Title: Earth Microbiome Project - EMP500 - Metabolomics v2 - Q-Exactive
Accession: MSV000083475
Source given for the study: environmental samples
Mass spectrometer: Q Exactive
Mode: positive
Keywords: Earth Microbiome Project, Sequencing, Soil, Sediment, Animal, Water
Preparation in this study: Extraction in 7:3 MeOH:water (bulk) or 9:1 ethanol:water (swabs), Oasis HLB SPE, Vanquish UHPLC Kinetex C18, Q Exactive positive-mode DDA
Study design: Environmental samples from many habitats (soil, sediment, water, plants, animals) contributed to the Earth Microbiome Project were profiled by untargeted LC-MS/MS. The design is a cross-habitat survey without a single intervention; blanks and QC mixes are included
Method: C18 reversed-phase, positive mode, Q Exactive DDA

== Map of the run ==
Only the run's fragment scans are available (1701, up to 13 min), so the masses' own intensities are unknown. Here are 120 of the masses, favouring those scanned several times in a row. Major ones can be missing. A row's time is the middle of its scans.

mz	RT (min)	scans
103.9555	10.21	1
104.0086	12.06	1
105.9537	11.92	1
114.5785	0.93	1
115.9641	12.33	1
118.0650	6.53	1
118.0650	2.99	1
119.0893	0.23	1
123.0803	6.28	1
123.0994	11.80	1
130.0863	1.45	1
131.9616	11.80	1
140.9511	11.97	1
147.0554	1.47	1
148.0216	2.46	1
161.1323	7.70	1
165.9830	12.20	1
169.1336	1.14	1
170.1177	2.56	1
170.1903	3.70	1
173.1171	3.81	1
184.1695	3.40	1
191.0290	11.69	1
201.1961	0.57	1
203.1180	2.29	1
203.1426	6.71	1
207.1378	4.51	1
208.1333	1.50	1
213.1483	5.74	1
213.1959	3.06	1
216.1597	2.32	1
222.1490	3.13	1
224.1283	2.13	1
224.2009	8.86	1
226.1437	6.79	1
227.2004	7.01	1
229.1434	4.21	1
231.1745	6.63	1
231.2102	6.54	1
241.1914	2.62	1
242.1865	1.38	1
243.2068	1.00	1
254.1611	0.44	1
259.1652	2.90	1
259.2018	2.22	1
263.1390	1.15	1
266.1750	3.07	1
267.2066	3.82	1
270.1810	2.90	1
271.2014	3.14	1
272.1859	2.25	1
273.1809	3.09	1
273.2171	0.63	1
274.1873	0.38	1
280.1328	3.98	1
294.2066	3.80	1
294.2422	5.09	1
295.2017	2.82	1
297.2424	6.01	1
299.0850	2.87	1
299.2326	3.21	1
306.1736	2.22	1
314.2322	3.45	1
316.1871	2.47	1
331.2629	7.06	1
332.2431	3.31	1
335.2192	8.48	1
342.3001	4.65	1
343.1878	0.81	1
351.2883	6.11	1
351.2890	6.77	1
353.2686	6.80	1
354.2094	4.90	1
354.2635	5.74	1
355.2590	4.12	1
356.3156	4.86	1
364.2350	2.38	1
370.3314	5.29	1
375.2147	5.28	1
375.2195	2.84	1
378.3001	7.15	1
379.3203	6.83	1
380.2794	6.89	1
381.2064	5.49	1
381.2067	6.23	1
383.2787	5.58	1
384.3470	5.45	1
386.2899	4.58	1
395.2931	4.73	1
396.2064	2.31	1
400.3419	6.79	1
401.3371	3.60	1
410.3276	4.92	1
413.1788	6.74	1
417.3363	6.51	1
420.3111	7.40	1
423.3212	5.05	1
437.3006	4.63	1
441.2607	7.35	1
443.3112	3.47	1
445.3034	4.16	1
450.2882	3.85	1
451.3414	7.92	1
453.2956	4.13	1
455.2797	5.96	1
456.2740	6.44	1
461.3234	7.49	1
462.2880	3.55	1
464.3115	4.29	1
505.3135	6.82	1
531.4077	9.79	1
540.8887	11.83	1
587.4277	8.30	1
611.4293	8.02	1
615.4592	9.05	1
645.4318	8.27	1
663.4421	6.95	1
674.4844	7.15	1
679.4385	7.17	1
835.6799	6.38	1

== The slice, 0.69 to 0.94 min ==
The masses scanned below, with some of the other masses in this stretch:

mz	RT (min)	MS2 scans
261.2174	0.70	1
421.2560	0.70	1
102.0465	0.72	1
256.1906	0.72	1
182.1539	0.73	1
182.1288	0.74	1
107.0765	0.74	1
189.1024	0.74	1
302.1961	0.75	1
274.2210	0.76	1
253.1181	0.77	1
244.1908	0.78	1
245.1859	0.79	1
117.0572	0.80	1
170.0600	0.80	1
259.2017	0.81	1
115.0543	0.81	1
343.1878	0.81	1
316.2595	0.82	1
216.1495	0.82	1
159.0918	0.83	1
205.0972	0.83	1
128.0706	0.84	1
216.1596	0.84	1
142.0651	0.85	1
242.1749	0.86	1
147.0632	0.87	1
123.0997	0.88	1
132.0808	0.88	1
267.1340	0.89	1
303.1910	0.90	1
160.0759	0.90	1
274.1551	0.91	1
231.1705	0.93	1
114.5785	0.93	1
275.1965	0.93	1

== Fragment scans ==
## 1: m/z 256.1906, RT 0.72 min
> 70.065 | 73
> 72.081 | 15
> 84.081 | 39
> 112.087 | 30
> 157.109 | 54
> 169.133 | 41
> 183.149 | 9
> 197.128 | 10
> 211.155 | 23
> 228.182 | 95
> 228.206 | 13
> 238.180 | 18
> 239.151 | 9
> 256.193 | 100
Losses from the precursor: H2O to 238.180. By mass alone: 84.081 C5H10N+, 72.081 C4H10N+, 70.065 C4H8N+. No confident formula. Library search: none.

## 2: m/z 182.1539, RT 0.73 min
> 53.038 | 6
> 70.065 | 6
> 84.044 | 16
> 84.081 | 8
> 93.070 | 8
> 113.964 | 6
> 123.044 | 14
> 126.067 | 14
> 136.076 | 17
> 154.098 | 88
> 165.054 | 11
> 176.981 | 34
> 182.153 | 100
Tentative composition C11H20NO+.

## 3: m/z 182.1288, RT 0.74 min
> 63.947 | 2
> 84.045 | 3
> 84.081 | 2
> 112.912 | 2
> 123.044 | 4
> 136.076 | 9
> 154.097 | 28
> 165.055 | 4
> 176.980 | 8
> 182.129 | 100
Tentative composition C9H16N3O+.
Ranked candidates for C9H15N3O [M+H]+:
- 0.32 2-(diethylamino)-4-methyl-1H-pyrimidin-6-one, CCN(CC)c1nc(C)cc(=O)[nH]1
- 0.04 4-ethoxy-N-ethyl-6-methylpyrimidin-2-amine, CCNc1nc(C)cc(OCC)n1
- 0.64 none of these
Peak assignments:
- 182.129 C9H16N3O+ precursor
- 154.097 C7H12N3O+ (C2H4 lost)
- 136.076 C8H10NO+ (CH6N2 lost)
- 84.081 C5H10N+ (C4H6N2O lost)
- 84.045 C4H6NO+ (C5H10N2 lost)

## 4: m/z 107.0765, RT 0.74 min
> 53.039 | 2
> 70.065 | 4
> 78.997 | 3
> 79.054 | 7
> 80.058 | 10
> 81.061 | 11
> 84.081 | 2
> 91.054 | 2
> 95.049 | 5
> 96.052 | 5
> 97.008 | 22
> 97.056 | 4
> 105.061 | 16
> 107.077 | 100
No confident formula. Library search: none.

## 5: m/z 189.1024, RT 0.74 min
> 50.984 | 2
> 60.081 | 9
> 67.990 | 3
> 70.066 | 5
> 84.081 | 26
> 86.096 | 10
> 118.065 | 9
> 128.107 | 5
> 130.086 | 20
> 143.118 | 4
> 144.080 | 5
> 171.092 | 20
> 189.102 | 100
Likely formula C11H12N2O ([M+H]+, ion C11H13N2O+).
Peak assignments:
- 189.102 C11H13N2O+ precursor
- 171.092 C11H11N2+ (H2O lost)
- 144.080 C10H10N+ (CH3NO lost)
- 118.065 C8H8N+ (C3H5NO lost)
- 84.081 C5H10N+ (C6H3NO lost)
- 70.066 C4H8N+ (C7H5NO lost)

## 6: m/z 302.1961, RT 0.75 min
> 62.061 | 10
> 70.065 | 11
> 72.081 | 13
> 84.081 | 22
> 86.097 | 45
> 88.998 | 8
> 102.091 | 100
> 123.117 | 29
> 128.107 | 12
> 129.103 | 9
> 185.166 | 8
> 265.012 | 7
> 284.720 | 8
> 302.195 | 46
Tentative composition C15H28NO5+.
Ranked candidates for C15H27NO5 [M+H]+:
- 0.18 CC1(C)CC(OC(=O)CCC(=O)O)CC(C)(C)N1CCO
- 0.05 CCON1C(C)(C)CC(OC(=O)CCC(=O)O)CC1(C)C
- 0.77 none of these
Peak assignments:
- 302.195 C15H28NO5+ precursor
- 128.107 C7H14NO+ (C8H14O4 lost)
- 123.117 C9H15+ (C6H13NO5 lost)
- 102.091 C5H12NO+
- 86.097 C5H12N+
- 84.081 C5H10N+
- 72.081 C4H10N+
- 70.065 C4H8N+
- 62.061 C2H8NO+

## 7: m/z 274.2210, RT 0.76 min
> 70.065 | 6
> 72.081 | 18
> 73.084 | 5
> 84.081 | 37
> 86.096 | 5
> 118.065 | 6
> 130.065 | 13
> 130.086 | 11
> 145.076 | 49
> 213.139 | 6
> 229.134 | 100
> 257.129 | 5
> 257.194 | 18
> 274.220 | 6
Losses from the precursor: NH3 to 257.194. By mass alone: 84.081 C5H10N+, 72.081 C4H10N+, 70.065 C4H8N+. No confident formula. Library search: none.

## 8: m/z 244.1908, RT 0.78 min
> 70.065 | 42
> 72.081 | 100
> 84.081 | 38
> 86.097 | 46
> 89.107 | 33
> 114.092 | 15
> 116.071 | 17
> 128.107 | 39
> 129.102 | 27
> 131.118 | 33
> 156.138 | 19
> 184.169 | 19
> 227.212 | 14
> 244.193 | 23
Composition C13H26NO3+; not identified further.
Peak assignments:
- 244.193 C13H26NO3+ precursor
- 184.169 C11H22NO+ (C2H4O2 lost)
- 156.138 C9H18NO+ (C4H8O2 lost)
- 128.107 C7H14NO+ (C6H12O2 lost)
- 116.071 C5H10NO2+ (C8H16O lost)
- 114.092 C6H12NO+ (C7H14O2 lost)
- 86.097 C5H12N+ (C8H14O3 lost)
- 84.081 C5H10N+ (C8H16O3 lost)
- 72.081 C4H10N+ (C9H16O3 lost)
- 70.065 C4H8N+ (C9H18O3 lost)

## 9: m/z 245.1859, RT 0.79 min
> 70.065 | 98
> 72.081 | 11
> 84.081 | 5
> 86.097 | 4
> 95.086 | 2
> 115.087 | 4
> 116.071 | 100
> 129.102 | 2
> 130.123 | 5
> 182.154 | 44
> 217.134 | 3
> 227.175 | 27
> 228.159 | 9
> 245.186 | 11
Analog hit: 3-hydroxylauroyl ornithine | CCCCCCCCCC(O)CC(=O)NC(CCCN)C(=O)O | [M+H-H2O]+ | delta -68.0626 | -C5H8. (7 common, 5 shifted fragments) That gives C12H25N2O3+. Treat the relationship as a lead only.
Peak assignments:
- 245.186 C12H25N2O3+ precursor
- 228.159 C12H22NO3+ (NH3 lost)
- 227.175 C12H23N2O2+ (H2O lost)
- 182.154 C11H20NO+ (CH5NO2 lost)
- 130.123 C7H16NO+ (C5H9NO2 lost)
- 116.071 C5H10NO2+ (C7H15NO lost)
- 115.087 C5H11N2O+ (C7H14O2 lost)
- 95.086 C7H11+ (C5H14N2O3 lost)
- 70.065 C4H8N+ (C8H17NO3 lost)

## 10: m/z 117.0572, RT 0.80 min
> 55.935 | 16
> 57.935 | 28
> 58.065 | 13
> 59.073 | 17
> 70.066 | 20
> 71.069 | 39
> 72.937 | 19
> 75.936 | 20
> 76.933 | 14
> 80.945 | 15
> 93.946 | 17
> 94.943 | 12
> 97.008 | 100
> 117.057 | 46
No confident formula. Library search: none.

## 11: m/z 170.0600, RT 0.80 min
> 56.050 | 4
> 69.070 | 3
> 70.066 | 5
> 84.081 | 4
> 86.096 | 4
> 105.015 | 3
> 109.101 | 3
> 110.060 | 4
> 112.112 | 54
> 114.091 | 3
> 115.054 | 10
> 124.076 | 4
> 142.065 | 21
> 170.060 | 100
Tentative composition C11H8NO+.

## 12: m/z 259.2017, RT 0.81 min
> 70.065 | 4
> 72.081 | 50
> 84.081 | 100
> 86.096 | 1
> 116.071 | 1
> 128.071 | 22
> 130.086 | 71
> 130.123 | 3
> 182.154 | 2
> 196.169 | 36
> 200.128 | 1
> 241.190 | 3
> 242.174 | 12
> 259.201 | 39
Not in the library, but it fragments like Lys-C8:0 (CCCCCCCC(=O)NC(CCCCN)C(=O)O) offset by -14.0157 = -CH2. (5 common, 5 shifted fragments) Formula C13H26N2O3, [M+H]+. Reads as one CH2 fewer (demethylated form or lower homolog). The link is tentative.
Peak assignments:
- 259.201 C13H27N2O3+ precursor
- 242.174 C13H24NO3+ (NH3 lost)
- 241.190 C13H25N2O2+ (H2O lost)
- 196.169 C12H22NO+ (CH5NO2 lost)
- 130.123 C7H16NO+ (C6H11NO2 lost)
- 130.086 C6H12NO2+ (C7H15NO lost)
- 128.071 C6H10NO2+ (C7H17NO lost)
- 116.071 C5H10NO2+ (C8H17NO lost)
- 86.096 C5H12N+ (C8H15NO3 lost)
- 84.081 C5H10N+ (C8H17NO3 lost)
- 72.081 C4H10N+ (C9H17NO3 lost)
- 70.065 C4H8N+ (C9H19NO3 lost)

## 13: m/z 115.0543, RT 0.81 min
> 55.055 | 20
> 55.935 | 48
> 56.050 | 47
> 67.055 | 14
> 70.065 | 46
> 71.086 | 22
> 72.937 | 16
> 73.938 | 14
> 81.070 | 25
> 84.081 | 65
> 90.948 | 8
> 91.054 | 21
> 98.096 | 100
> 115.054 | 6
No confident formula. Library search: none.

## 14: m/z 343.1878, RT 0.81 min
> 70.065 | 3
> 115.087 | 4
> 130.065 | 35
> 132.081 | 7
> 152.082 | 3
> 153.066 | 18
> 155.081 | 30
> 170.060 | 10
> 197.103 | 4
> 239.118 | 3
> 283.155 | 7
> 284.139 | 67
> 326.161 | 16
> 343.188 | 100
[M+H]+ of C17H22N6O2; a weak lead is NC(N)=NCCCC1NC(=O)C(Cc2c[nH]c3ccccc23)NC1=O or something close to it. Likely class: Indoles and derivatives.
Peak assignments:
- 343.188 C17H23N6O2+ precursor
- 326.161 C17H20N5O2+ (NH3 lost)
- 284.139 C16H18N3O2+ (CH5N3 lost)
- 283.155 C16H19N4O+ (CH4N2O lost)
- 239.118 C15H15N2O+ (C2H8N4O lost)
- 197.103 C8H13N4O2+ (C9H10N2 lost)
- 170.060 C11H8NO+ (C6H15N5O lost)
- 155.081 C7H11N2O2+ (C10H12N4 lost)
- 153.066 C7H9N2O2+ (C10H14N4 lost)
- 152.082 C7H10N3O+ (C10H13N3O lost)
- 132.081 C9H10N+
- 130.065 C9H8N+
- 115.087 C5H11N2O+

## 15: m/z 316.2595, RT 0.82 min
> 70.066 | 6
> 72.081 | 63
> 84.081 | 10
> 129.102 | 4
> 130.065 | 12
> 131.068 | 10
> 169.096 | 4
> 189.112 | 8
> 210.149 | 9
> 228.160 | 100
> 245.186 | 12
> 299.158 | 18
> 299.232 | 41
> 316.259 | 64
Likely formula C16H33N3O3 ([M+H]+, ion C16H34N3O3+).
Ranked candidates for C16H33N3O3 [M+H]+:
- 0.14 NCCCCNCCCNC(=O)CCCCCCCC(=O)O (in silico)
- 0.06 NCCCNCCCCNC(=O)CCCCCCCC(=O)O (in silico)
- 0.80 none of these
Peak assignments:
- 316.259 C16H34N3O3+ precursor
- 299.232 C16H31N2O3+ (NH3 lost)
- 245.186 C12H25N2O3+ (C4H9N lost)
- 228.160 C12H22NO3+ (C4H12N2 lost)
- 130.065 C9H8N+
- 129.102 C6H13N2O+ (C10H21NO2 lost)
- 84.081 C5H10N+
- 72.081 C4H10N+
- 70.066 C4H8N+

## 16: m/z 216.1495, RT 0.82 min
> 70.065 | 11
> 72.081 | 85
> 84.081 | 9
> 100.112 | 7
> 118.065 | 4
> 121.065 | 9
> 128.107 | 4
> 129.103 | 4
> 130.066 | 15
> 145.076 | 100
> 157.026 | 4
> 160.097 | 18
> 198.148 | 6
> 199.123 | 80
Composition C13H18N3+; not identified further.
Peak assignments:
- 199.123 C13H15N2+ (NH3 lost)
- 145.076 C9H9N2+ (C4H9N lost)
- 130.066 C9H8N+ (C4H10N2 lost)
- 118.065 C8H8N+ (C5H10N2 lost)
- 100.112 C6H14N+ (C7H4N2 lost)
- 84.081 C5H10N+ (C8H8N2 lost)
- 72.081 C4H10N+ (C9H8N2 lost)
- 70.065 C4H8N+ (C9H10N2 lost)

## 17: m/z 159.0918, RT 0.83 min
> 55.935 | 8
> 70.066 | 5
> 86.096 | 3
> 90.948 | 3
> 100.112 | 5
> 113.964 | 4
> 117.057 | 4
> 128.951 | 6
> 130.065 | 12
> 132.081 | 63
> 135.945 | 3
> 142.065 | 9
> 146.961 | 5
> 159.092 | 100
Composition C10H11N2+; not identified further. A better scan would help confirm this.
Peak assignments:
- 159.092 C10H11N2+ precursor
- 142.065 C10H8N+ (NH3 lost)
- 132.081 C9H10N+ (HCN lost)
- 130.065 C9H8N+ (CH3N lost)
- 70.066 C4H8N+ (C6H3N lost)

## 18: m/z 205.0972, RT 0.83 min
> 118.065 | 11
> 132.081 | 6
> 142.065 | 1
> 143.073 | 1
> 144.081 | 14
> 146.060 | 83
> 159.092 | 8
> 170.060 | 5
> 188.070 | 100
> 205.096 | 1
Tryptophan, C11H12N2O2, [M+H]+, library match (level 2). SMILES NC(Cc1c[nH]c2ccccc12)C(=O)O Ambiguous: O=C(O)CNCc1c[nH]c2ccccc12 fits too. (Indoles and derivatives).
Peak assignments:
- 205.096 C11H13N2O2+ precursor
- 188.070 C11H10NO2+ (NH3 lost)
- 170.060 C11H8NO+ (H2O + NH3 lost)
- 159.092 C10H11N2+ (CH2O2 lost)
- 146.060 C9H8NO+ (C2H5NO lost)
- 144.081 C10H10N+ (CH3NO2 lost)
- 142.065 C10H8N+ (CH5NO2 lost)
- 132.081 C9H10N+ (C2H3NO2 lost)
- 118.065 C8H8N+ (C3H5NO2 lost)

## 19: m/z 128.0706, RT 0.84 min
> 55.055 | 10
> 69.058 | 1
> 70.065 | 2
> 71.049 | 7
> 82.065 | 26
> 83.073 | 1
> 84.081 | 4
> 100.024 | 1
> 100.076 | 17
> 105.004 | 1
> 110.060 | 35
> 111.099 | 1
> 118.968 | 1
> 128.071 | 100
Level 3: related to the [M+H-H2O]+ ion of adipic acid, O=C(O)CCCCC(=O)O, with +HN -O (-0.9840 Da). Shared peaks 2, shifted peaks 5. That gives C6H10NO2+. The link is tentative.
Peak assignments:
- 128.071 C6H10NO2+ precursor
- 110.060 C6H8NO+ (H2O lost)
- 100.076 C5H10NO+ (CO lost)
- 84.081 C5H10N+ (CO2 lost)
- 82.065 C5H8N+ (CH2O2 lost)
- 55.055 C4H7+ (C2H3NO2 lost)

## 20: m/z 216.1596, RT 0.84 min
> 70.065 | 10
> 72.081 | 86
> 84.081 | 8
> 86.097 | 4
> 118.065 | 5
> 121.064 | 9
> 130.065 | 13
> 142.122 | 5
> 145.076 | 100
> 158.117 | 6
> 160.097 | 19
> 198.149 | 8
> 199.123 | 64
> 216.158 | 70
Composition C11H22NO3+; not identified further. A better scan would help confirm this.

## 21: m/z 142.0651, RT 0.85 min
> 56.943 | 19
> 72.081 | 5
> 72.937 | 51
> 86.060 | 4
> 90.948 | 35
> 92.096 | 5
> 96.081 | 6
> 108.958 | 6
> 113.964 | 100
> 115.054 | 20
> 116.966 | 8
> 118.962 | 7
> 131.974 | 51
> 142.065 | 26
Reads as inorganic or metal-containing ion.

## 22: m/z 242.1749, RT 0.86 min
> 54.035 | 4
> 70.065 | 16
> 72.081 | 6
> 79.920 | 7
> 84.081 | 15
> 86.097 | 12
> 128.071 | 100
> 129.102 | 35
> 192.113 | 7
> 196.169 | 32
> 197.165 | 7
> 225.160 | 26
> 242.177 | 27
Appears at about the same time as scan 12, and together they fit one molecule, C13H26N2O3, as [M+H]+ there and [M+H-NH3]+ here. The ion is then C13H24NO3+.
Peak assignments:
- 242.177 C13H24NO3+ precursor
- 196.169 C12H22NO+ (CH2O2 lost)
- 128.071 C6H10NO2+ (C7H14O lost)
- 86.097 C5H12N+ (C8H12O3 lost)
- 84.081 C5H10N+ (C8H14O3 lost)
- 72.081 C4H10N+ (C9H14O3 lost)
- 70.065 C4H8N+ (C9H16O3 lost)

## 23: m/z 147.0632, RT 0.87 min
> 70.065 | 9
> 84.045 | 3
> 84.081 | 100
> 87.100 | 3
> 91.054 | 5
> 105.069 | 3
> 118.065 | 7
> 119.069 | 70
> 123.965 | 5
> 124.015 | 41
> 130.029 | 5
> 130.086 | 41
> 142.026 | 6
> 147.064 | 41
Tentative composition C9H8NO+. What was isolated is the M+1 isotope of that ion.

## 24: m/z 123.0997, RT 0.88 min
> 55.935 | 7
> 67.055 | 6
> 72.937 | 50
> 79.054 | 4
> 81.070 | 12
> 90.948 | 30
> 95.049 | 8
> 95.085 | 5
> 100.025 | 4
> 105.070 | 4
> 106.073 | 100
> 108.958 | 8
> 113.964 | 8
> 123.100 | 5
Losses from the precursor: NH3 to 106.073. No confident formula. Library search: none.

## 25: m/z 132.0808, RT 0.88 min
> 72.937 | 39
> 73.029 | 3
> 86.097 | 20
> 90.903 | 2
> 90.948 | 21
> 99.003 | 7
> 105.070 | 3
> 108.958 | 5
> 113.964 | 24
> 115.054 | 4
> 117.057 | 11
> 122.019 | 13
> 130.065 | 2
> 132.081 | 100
Tentative composition C9H10N+. Possibly formed in the source.

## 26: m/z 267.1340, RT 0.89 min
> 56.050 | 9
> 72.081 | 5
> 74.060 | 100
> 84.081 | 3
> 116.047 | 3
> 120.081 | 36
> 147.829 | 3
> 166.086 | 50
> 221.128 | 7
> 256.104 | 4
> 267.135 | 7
Neutral formula C13H18N2O4 ([M+H]+); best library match H-Thr-Phe-OH, SMILES CC(O)C(N)C(=O)NC(Cc1ccccc1)C(=O)O. A positional isomer or stereoisomer could give the same spectrum. (Organic acids and derivatives / Carboxylic acids and derivatives).
Peak assignments:
- 267.135 C13H19N2O4+ precursor
- 221.128 C12H17N2O2+ (CH2O2 lost)
- 166.086 C9H12NO2+ from *NC(Cc1ccccc1)C(=O)O
- 120.081 C8H10N+ phenylalanine immonium
- 84.081 C5H10N+ (C8H9NO4 lost)
- 74.060 C3H8NO+ (C10H11NO3 lost)
- 72.081 C4H10N+ (C9H9NO4 lost)
- 56.050 C3H6N+

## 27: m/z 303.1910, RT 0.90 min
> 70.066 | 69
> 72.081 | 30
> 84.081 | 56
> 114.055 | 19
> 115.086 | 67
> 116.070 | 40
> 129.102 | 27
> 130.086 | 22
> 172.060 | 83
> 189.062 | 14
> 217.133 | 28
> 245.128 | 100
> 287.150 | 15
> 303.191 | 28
By mass alone: 172.060 C7H10NO4+, 130.086 C6H12NO2+, 129.102 C6H13N2O+, 116.070 C5H10NO2+, 115.086 C5H11N2O+, 114.055 C5H8NO2+, 84.081 C5H10N+, 72.081 C4H10N+, 70.066 C4H8N+. No confident formula. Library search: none.

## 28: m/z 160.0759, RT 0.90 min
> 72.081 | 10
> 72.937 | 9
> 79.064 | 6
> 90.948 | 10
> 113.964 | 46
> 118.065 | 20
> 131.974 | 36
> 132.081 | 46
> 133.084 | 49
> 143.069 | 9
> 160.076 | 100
Likely Indole-3-acetaldehyde, O=CCc1c[nH]c2ccccc12 (C10H9NO, [M+H]+).

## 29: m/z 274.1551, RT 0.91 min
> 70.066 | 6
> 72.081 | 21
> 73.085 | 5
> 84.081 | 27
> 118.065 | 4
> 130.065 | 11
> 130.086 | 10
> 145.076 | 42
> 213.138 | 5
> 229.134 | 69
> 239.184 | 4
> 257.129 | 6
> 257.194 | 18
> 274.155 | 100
Best formula C15H19N3O2 as [M+H]+; not identified further.
Peak assignments:
- 274.155 C15H20N3O2+ precursor
- 257.129 C15H17N2O2+ (NH3 lost)
- 229.134 C14H17N2O+ (CH3NO lost)
- 213.138 C14H17N2+ (CH3NO2 lost)
- 145.076 C9H9N2+ (C6H11NO2 lost)
- 130.086 C6H12NO2+ (C9H8N2 lost)
- 130.065 C9H8N+ (C6H12N2O2 lost)
- 118.065 C8H8N+ (C7H12N2O2 lost)
- 84.081 C5H10N+ (C10H10N2O2 lost)
- 72.081 C4H10N+
- 70.066 C4H8N+

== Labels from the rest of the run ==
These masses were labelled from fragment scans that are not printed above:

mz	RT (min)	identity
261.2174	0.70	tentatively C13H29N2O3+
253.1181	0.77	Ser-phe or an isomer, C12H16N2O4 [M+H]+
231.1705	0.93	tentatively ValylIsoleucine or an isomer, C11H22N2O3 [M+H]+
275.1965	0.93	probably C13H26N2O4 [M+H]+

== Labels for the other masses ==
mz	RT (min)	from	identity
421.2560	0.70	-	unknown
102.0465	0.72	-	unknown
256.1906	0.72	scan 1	unknown
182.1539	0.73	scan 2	tentatively C11H20NO+
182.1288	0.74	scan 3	tentatively C9H16N3O+
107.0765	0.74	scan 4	unknown
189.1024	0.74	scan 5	probably C11H12N2O [M+H]+
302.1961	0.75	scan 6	tentatively C15H28NO5+
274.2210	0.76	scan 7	unknown
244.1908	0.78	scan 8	C13H26NO3+
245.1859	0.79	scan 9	C12H25N2O3+
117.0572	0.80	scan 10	unknown
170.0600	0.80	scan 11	tentatively C11H8NO+
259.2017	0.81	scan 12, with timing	probably [M+NH4]+ of the molecule that gives 242.1749 (C13H23NO3)
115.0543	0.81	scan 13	unknown
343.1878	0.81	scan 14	tentatively NC(N)=NCCCC1NC(=O)C(Cc2c[nH]c3ccccc23)NC1=O or an isomer, C17H22N6O2 [M+H]+
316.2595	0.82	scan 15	probably C16H33N3O3 [M+H]+
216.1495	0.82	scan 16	C13H18N3+
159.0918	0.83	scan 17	probably C10H11N2+
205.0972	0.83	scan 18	putatively Tryptophan or an isomer, C11H12N2O2 [M+H]+
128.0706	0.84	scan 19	C6H10NO2+
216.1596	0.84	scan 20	probably C11H22NO3+
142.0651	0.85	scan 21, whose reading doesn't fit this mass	unknown
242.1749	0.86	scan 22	probably C13H23NO3 [M+H]+
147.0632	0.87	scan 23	perhaps an isotope peak of C9H8NO+
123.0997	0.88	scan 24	unknown
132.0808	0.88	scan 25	tentatively C9H10N+
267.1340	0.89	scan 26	putatively H-Thr-Phe-OH, C13H18N2O4 [M+H]+
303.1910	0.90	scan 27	unknown
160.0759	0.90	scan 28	likely Indole-3-acetaldehyde, C10H9NO [M+H]+
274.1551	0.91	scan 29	probably C15H19N3O2 [M+H]+
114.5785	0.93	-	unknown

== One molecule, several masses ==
- At 0.86 min, 2 masses probably come from one molecule, C13H23NO3: 242.1749 [M+H]+ and 259.2017 [M+NH4]+.